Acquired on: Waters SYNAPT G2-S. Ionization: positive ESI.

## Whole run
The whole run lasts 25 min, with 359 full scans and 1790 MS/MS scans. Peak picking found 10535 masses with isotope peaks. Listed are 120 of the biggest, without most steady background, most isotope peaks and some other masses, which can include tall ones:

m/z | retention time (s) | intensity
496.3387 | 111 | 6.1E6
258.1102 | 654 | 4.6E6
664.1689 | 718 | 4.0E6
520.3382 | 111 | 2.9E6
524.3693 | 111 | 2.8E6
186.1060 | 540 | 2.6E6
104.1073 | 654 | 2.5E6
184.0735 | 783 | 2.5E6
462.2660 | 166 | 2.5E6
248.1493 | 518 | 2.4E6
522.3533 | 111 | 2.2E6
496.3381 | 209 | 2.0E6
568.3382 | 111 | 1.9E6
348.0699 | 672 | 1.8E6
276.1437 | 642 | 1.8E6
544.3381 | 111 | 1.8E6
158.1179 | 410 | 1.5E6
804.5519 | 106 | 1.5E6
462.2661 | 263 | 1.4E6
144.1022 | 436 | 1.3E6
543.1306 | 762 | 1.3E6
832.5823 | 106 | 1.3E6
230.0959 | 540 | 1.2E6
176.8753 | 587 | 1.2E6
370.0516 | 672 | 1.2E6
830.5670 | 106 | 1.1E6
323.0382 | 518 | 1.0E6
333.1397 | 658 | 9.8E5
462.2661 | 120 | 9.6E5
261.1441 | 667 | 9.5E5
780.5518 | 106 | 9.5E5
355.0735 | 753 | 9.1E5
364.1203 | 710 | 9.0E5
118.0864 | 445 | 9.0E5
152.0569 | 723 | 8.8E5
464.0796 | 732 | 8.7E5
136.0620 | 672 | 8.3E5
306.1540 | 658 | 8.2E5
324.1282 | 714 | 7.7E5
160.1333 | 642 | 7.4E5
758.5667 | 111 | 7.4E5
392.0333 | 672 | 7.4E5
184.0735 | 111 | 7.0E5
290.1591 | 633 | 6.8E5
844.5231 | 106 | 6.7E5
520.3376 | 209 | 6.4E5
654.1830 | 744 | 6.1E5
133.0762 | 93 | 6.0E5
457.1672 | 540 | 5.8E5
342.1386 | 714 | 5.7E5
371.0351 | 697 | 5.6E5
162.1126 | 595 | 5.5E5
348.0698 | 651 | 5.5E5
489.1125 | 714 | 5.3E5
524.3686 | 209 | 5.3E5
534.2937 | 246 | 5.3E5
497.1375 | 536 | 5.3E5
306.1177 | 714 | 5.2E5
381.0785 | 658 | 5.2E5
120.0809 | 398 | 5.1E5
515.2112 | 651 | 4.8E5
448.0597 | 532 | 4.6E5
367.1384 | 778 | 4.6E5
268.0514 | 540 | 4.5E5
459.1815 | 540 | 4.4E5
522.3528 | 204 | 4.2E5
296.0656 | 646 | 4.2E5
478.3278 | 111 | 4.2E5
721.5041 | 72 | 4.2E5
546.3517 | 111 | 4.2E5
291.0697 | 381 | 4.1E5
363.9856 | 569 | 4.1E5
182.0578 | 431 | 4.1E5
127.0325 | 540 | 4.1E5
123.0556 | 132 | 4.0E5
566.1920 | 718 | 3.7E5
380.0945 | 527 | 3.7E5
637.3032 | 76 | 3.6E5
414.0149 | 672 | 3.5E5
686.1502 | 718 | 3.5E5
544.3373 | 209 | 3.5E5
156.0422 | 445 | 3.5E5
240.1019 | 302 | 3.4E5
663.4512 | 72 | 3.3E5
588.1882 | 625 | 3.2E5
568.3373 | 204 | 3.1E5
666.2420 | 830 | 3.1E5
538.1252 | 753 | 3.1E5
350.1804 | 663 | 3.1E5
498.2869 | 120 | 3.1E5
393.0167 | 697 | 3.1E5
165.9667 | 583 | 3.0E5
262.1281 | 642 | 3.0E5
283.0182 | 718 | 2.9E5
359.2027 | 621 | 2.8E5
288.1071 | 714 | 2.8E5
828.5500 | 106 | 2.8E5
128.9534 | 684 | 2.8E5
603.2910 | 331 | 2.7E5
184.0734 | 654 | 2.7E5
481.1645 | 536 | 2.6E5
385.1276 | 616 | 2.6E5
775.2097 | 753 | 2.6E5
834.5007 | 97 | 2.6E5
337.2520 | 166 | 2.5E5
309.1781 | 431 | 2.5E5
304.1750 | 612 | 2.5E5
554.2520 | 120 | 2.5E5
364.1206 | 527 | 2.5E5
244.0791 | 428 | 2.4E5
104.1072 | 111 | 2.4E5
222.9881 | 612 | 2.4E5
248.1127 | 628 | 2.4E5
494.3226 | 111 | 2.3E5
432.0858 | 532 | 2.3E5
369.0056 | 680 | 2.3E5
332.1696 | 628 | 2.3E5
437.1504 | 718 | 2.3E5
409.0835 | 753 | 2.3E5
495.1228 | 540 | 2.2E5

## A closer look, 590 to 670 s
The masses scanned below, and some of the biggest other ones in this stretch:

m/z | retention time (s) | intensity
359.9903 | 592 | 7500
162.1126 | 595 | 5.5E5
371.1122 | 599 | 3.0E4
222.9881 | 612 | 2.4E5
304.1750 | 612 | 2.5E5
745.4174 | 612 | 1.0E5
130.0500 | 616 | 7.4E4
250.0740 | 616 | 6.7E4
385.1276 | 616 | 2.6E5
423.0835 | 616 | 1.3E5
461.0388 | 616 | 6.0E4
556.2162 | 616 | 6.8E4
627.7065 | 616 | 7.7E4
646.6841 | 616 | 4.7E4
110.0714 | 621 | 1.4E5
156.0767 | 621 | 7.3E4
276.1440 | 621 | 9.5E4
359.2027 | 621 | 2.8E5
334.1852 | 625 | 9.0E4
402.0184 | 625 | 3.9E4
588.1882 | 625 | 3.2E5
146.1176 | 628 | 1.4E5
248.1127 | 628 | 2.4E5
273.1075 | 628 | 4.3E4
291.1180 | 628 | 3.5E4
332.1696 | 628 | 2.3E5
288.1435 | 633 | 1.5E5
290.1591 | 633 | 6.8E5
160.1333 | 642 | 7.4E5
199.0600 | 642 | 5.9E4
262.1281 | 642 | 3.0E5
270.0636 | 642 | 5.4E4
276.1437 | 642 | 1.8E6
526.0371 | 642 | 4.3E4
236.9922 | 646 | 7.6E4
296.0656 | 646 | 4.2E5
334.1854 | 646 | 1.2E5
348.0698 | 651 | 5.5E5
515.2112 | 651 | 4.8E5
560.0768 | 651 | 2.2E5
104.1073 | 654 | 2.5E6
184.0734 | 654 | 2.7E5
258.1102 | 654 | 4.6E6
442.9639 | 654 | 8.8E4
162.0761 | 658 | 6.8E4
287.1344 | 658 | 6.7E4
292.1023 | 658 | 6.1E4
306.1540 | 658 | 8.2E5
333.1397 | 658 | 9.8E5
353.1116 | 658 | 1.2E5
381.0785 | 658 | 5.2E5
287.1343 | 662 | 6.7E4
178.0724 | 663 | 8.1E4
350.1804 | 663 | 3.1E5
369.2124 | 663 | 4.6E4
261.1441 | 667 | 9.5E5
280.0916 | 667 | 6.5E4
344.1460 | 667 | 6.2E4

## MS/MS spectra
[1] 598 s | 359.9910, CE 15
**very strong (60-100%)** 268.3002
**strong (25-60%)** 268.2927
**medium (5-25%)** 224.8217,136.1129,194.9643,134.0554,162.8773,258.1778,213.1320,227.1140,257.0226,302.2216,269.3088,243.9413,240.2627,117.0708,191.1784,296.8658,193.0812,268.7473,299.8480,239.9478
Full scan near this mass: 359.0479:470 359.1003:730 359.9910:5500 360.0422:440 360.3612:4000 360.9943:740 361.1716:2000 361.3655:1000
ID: Small ions: 136.1129 C9H14N+, 117.0708 C9H9+. The spectrum may be mixed.

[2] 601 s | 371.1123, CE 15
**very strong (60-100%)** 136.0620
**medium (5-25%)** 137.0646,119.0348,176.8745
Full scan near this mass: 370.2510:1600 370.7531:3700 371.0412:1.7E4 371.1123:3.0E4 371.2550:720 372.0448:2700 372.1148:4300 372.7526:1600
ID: C13H19N6O5S+; most likely C13H18N6O5S as [M+H]+. No structure assigned. Class: 5'-deoxyribonucleosides.
Peak formulas, by exact mass: 136.0620 C5H6N5+
Possible structures for C13H18N6O5S [M+H]+ (probability): s-adenosyl-l-cysteine, Nc1ncnc2c1ncn2C1OC(CSCC(N)C(=O)O)C(O)C1O 55%; not listed 45%

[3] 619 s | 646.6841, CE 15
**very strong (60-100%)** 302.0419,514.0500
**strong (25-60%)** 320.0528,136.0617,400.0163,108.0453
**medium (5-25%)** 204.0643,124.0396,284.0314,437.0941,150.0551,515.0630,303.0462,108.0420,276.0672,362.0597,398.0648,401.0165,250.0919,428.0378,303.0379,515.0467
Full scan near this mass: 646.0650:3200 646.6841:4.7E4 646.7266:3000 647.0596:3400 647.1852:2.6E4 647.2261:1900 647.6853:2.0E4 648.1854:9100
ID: Small ions: 124.0396 C6H6NO2+, 108.0453 C6H6NO+.

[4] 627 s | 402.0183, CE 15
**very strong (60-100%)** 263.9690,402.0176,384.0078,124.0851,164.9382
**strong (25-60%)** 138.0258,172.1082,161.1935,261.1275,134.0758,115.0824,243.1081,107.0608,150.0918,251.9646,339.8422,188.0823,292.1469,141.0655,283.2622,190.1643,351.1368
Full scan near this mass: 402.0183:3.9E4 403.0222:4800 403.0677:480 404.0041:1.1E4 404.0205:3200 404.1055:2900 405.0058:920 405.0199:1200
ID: Losses from the precursor: H2O to 384.0078. Small ions: 150.0918 C9H12NO+, 141.0655 C6H9N2O2+, 107.0608 C6H7N2+.

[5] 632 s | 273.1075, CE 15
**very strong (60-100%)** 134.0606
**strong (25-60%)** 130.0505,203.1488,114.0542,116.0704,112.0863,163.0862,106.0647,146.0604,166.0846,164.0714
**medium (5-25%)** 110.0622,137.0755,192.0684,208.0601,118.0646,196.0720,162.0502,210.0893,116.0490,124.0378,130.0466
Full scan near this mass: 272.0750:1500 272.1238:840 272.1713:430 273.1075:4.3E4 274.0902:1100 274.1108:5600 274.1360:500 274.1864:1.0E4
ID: Tentative composition C11H17N2O6+. This scan alone may not settle the call.
Peak formulas, by exact mass: 208.0601 C10H10NO4+; 196.0720 C10H12O4+•; 164.0714 C9H10NO2+; 163.0862 C9H11N2O+; 146.0604 C9H8NO+; 134.0606 C8H8NO+; 130.0505 C5H8NO3+; 118.0646 C8H8N+; 116.0704 C5H10NO2+; 116.0490 C8H6N+; 114.0542 C5H8NO2+; 106.0647 C7H8N+

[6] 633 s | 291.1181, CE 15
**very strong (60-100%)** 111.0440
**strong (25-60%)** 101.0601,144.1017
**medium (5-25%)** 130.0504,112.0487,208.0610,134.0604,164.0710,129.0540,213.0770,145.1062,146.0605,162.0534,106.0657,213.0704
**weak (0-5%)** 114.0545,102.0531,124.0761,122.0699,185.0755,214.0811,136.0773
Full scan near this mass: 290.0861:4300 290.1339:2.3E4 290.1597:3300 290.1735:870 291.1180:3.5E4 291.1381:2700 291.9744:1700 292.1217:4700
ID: Tentative composition C11H19N2O7+. This ion alone may not settle the call.
Peak formulas, by exact mass: 213.0770 C10H13O5+; 208.0610 C10H10NO4+; 164.0710 C9H10NO2+; 146.0605 C9H8NO+; 144.1017 C7H14NO2+; 134.0604 C8H8NO+; 130.0504 C5H8NO3+; 129.0540 C6H9O3+; 124.0761 C7H10NO+; 111.0440 C6H7O2+; 106.0657 C7H8N+; 101.0601 C5H9O2+

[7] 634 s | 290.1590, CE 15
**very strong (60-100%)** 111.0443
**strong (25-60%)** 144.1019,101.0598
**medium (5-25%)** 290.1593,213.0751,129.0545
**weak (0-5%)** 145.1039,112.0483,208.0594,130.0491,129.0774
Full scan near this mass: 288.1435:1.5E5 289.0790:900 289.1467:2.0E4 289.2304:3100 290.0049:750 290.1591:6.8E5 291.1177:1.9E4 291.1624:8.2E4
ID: Likely the lipid CAR 6:1;O2 (C13H23NO6, [M+H]+).
Peak formulas, by exact mass: 290.1593 precursor; 213.0751 C10H13O5+; 144.1019 C7H14NO2+; 129.0545 C6H9O3+; 111.0443 C6H7O2+; 101.0598 C5H9O2+

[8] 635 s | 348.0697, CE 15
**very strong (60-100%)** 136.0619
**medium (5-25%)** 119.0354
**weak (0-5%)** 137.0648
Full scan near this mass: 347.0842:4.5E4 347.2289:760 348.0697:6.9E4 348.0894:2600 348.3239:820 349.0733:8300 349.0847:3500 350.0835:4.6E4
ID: Likely adenosine 5'-monophosphate, Nc1ncnc2c1ncn2C1OC(COP(=O)(O)O)C(O)C1O or a close isomer (C10H14N5O7P, [M+H]+).
Peak formulas, by exact mass: 136.0619 C5H6N5+; 119.0354 C5H3N4+
Possible structures for C10H14N5O7P [M+H]+ (probability): adenosine 5'-monophosphate, Nc1ncnc2c1ncn2C1OC(COP(=O)(O)O)C(O)C1O 30%; 3'-AMP, Nc1ncnc2c1ncn2C1OC(CO)C(OP(=O)(O)O)C1O 5%; 2'-Adenylic acid, Nc1ncnc2c1ncn2C1OC(CO)C(O)C1OP(=O)(O)O 4%; not listed 61%

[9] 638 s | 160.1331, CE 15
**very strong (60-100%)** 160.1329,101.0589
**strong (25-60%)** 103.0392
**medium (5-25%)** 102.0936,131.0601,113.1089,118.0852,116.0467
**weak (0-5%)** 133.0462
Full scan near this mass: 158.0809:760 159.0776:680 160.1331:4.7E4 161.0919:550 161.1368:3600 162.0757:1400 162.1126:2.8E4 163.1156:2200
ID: Tentative composition C8H18NO2+. This scan alone may not settle the call.
Peak formulas, by exact mass: 160.1329 precursor; 101.0589 C5H9O2+
Possible structures for C8H18NO2 [M]+ (probability): methacholine, CC(=O)OC(C)C[N+](C)(C)C 18%; not listed 82%

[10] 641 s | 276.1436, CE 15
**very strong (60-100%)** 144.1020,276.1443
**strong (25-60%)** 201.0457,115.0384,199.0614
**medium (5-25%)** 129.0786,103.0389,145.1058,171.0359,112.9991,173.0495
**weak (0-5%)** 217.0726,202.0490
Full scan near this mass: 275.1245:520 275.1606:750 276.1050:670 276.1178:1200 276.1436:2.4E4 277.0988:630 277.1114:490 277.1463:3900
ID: A weak lead: CAR 5:1;O2, C12H21NO6, [M+H]+.
Peak formulas, by exact mass: 276.1443 precursor; 144.1020 C7H14NO2+; 115.0384 C5H7O3+; 103.0389 C4H7O3+

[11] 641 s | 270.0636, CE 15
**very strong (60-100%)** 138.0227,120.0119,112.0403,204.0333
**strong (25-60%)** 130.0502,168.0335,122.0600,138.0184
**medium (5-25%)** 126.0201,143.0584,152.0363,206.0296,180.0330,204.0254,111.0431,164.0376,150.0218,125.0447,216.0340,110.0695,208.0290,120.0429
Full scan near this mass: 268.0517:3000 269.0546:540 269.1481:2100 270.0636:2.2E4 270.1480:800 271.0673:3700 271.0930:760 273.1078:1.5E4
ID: Ion formula C8H16NO7S+; adduct and structure open. This scan alone may not settle the call.
Peak formulas, by exact mass: 206.0296 C6H8NO7+; 204.0333 C7H10NO4S+; 180.0330 C5H10NO4S+; 168.0335 C4H10NO4S+; 164.0376 C5H10NO3S+; 150.0218 C4H8NO3S+; 138.0227 C3H8NO3S+; 138.0184 C6H4NO3+; 130.0502 C5H8NO3+; 125.0447 C3H9O5+; 122.0600 C7H8NO+; 120.0119 C3H6NO2S+; 112.0403 C5H6NO2+; 111.0431 C6H7O2+
Possible structures for C8H17NO8S [M+H-H2O]+ (probability): O=C(CNCCS(=O)(=O)O)C(O)C(O)C(O)CO 34%; not listed 66%

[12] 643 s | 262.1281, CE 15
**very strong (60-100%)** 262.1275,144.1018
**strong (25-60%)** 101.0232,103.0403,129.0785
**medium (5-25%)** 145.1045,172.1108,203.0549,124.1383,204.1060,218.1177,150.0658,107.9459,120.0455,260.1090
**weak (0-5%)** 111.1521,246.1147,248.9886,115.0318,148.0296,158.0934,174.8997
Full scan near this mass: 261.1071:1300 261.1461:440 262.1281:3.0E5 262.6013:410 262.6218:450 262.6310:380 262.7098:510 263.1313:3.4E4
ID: Tentative composition C11H20NO6+.
Peak formulas, by exact mass: 262.1275 precursor; 203.0549 C8H11O6+; 144.1018 C7H14NO2+; 101.0232 C4H5O3+

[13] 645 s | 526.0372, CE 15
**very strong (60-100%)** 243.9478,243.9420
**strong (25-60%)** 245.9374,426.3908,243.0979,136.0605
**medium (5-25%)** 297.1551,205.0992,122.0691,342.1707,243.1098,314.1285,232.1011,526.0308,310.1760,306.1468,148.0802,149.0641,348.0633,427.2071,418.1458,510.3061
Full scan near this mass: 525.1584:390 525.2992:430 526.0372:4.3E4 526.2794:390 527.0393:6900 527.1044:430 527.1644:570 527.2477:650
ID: Reads as inorganic or metal-containing ion. This scan alone may not settle the call.

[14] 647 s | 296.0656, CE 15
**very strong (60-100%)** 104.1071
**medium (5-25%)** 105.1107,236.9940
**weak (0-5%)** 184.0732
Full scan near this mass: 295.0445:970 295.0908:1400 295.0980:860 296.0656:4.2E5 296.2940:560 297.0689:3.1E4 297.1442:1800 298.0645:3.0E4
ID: Tentatively Glycero-3-phosphocholine, C[N+](C)(C)CCOP(=O)([O-])OCC(O)CO (C8H20NO6P, [M+K]+). Class: Glycerophospholipids.
Peak formulas, by exact mass: 236.9940 C5H11KO6P+; 104.1071 C5H14NO+
Possible structures for C8H20NO6P [M+K]+ (probability): Glycero-3-phosphocholine, C[N+](C)(C)CCOP(=O)([O-])OCC(O)CO 65%; not listed 35%

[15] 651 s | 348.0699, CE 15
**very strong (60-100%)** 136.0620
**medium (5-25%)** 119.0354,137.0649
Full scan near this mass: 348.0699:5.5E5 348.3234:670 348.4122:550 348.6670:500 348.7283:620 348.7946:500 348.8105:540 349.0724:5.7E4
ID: Likely adenosine 5'-monophosphate, Nc1ncnc2c1ncn2C1OC(COP(=O)(O)O)C(O)C1O or a close isomer (C10H14N5O7P, [M+H]+).
Peak formulas, by exact mass: 136.0620 C5H6N5+; 119.0354 C5H3N4+
Possible structures for C10H14N5O7P [M+H]+ (probability): adenosine 5'-monophosphate, Nc1ncnc2c1ncn2C1OC(COP(=O)(O)O)C(O)C1O 30%; 3'-AMP, Nc1ncnc2c1ncn2C1OC(CO)C(OP(=O)(O)O)C1O 5%; 2'-Adenylic acid, Nc1ncnc2c1ncn2C1OC(CO)C(O)C1OP(=O)(O)O 4%; not listed 61%

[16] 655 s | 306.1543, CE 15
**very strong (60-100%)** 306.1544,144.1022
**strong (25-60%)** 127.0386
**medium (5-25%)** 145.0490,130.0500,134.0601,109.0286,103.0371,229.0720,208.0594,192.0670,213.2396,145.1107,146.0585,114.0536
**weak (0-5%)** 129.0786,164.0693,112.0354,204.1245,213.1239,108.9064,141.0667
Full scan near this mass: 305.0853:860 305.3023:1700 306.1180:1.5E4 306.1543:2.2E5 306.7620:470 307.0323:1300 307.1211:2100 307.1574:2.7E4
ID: A weak lead: CAR 6:1;O3, C13H23NO7, [M+H]+.
Peak formulas, by exact mass: 306.1544 precursor; 229.0720 C10H13O6+; 208.0594 C10H10NO4+; 145.0490 C6H9O4+; 144.1022 C7H14NO2+; 134.0601 C8H8NO+; 130.0500 C5H8NO3+; 127.0386 C6H7O3+; 109.0286 C6H5O2+

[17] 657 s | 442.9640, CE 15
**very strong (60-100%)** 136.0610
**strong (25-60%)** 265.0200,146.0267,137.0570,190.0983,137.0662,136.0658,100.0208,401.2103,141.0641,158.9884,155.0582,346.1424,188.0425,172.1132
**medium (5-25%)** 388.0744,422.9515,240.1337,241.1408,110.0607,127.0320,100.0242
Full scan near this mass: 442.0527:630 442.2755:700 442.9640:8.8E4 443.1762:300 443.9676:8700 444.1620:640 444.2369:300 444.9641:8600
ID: Tentative composition C9H14KN2O12P2+. This scan alone may not settle the call.

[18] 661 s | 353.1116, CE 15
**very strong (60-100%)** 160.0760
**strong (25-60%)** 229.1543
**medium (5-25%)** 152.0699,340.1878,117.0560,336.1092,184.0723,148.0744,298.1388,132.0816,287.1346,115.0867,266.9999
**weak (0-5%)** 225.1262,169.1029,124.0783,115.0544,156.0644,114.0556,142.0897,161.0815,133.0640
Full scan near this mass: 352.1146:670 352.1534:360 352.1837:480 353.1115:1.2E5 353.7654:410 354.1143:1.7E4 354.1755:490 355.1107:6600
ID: Small ions: 132.0816 C9H10N+, 115.0867 C5H11N2O+.

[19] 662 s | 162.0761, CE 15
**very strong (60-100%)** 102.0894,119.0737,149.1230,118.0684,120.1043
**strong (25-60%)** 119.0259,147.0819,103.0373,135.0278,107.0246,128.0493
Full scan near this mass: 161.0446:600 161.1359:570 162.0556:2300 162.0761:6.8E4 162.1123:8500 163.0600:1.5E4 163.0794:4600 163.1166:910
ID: Tentative composition C6H12NO4+. This scan alone may not settle the call. Some main peaks are unassigned, so the spectrum may be mixed.

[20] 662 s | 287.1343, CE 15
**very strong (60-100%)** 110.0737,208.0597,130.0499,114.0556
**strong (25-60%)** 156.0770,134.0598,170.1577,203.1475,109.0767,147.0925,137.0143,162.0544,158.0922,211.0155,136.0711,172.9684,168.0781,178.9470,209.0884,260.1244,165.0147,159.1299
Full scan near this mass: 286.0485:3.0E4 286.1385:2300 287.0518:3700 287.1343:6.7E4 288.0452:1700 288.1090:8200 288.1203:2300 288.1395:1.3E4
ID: Losses from the precursor: HCN to 260.1244, C6H6 to 209.0884, C5H7NO3 to 158.0922. Small ions: 158.0922 C6H12N3O2+, 130.0499 C5H8NO3+, 114.0556 C5H8NO2+, 109.0767 C6H9N2+.

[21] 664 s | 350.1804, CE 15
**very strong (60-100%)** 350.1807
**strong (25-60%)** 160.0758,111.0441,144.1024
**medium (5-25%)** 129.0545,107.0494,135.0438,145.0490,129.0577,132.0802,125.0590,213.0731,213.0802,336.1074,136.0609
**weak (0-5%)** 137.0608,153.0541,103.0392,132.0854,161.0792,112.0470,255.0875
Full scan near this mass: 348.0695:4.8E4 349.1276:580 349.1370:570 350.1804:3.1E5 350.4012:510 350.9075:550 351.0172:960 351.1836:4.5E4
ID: A weak lead: CAR 8:1;O4, C15H27NO8, [M+H]+.
Peak formulas, by exact mass: 350.1807 precursor; 255.0875 C12H15O6+; 160.0758 C10H10NO+; 153.0541 C8H9O3+; 145.0490 C6H9O4+; 144.1024 C7H14NO2+; 136.0609 C4H10NO4+; 135.0438 C8H7O2+; 132.0802 C9H10N+; 129.0577 C9H7N+•; 129.0545 C6H9O3+; 125.0590 C7H9O2+; 111.0441 C6H7O2+; 107.0494 C7H7O+; 103.0392 C4H7O3+

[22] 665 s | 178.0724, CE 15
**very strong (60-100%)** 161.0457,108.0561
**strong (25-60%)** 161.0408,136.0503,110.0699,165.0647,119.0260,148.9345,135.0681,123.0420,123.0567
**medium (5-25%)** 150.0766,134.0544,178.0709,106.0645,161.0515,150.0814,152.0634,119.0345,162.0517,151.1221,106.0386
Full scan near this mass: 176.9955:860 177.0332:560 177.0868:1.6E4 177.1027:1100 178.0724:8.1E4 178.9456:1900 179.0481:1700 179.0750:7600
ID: Tentative composition C7H8N5O+. This scan alone may not settle the call.

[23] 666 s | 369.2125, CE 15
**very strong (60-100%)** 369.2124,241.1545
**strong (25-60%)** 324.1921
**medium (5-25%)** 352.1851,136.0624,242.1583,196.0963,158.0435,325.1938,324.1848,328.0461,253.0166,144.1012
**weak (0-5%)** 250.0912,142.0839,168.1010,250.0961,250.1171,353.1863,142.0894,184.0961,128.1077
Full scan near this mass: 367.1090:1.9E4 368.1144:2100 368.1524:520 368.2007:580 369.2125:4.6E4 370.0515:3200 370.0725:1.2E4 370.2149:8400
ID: Tentative composition C17H29N4O5+. This scan alone may not settle the call.
Peak formulas, by exact mass: 369.2124 precursor; 352.1851 C17H26N3O5+; 324.1921 C16H26N3O4+; 241.1545 C12H21N2O3+; 196.0963 C10H14NO3+; 144.1012 C7H14NO2+; 136.0624 C7H8N2O+•

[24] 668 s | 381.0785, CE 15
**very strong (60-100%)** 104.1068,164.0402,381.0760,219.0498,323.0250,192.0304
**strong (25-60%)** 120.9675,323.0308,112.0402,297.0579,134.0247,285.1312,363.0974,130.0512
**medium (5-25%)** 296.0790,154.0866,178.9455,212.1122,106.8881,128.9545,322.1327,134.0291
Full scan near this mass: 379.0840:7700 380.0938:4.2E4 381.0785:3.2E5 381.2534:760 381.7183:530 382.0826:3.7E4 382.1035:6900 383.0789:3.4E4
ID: Reads as inorganic or metal-containing ion. This scan alone may not settle the call.

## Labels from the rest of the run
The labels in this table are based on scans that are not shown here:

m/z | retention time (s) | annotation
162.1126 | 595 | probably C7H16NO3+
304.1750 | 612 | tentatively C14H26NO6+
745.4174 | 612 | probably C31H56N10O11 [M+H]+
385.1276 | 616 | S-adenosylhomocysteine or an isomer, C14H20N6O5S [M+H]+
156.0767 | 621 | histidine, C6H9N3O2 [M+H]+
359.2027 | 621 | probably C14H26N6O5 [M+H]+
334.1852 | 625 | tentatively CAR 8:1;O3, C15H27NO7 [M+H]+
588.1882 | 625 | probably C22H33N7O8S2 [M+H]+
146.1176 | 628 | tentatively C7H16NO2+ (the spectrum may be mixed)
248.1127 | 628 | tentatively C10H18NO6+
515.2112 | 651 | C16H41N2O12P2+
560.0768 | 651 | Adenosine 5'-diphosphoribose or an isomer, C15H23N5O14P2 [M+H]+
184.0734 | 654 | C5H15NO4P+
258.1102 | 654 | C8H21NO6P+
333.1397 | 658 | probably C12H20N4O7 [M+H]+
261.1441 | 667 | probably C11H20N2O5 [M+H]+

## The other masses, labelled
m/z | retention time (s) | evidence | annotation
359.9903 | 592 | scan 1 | unknown
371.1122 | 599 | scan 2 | probably C13H18N6O5S [M+H]+
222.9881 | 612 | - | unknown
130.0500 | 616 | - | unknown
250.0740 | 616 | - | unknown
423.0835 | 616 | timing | probably [M+K]+ of the molecule that gives 385.1276 (S-adenosylhomocysteine or an isomer)
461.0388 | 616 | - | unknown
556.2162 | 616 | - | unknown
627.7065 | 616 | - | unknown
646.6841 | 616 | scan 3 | unknown
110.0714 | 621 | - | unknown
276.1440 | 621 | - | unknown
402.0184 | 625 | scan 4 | unknown
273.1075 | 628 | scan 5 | tentatively C11H17N2O6+
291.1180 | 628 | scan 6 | tentatively C11H19N2O7+
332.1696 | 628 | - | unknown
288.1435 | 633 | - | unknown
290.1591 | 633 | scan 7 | likely CAR 6:1;O2, C13H23NO6 [M+H]+
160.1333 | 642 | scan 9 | tentatively C8H18NO2+
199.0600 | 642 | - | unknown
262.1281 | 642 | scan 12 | tentatively C11H20NO6+
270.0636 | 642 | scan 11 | probably C8H16NO7S+
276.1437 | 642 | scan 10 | tentatively CAR 5:1;O2, C12H21NO6 [M+H]+
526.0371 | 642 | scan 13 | probably an inorganic or metal-containing ion
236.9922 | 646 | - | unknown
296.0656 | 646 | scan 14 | tentatively Glycero-3-phosphocholine, C8H20NO6P [M+K]+
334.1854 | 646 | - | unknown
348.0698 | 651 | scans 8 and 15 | likely adenosine 5'-monophosphate or an isomer, C10H14N5O7P [M+H]+
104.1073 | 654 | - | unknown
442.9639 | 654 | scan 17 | tentatively C9H14KN2O12P2+
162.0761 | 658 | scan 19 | tentatively C6H12NO4+ (the spectrum may be mixed)
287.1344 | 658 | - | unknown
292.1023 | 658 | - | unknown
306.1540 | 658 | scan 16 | tentatively CAR 6:1;O3, C13H23NO7 [M+H]+
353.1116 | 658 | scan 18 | unknown
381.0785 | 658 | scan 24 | probably an inorganic or metal-containing ion
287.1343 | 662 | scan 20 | unknown
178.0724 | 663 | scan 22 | tentatively C7H8N5O+
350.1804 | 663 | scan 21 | tentatively CAR 8:1;O4, C15H27NO8 [M+H]+
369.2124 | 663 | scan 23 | tentatively C17H29N4O5+
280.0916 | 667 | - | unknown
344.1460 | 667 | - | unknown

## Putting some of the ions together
- At 616 s, 2 masses probably come from one molecule, S-adenosylhomocysteine or an isomer (C14H20N6O5S): 385.1276 [M+H]+ and 423.0835 [M+K]+.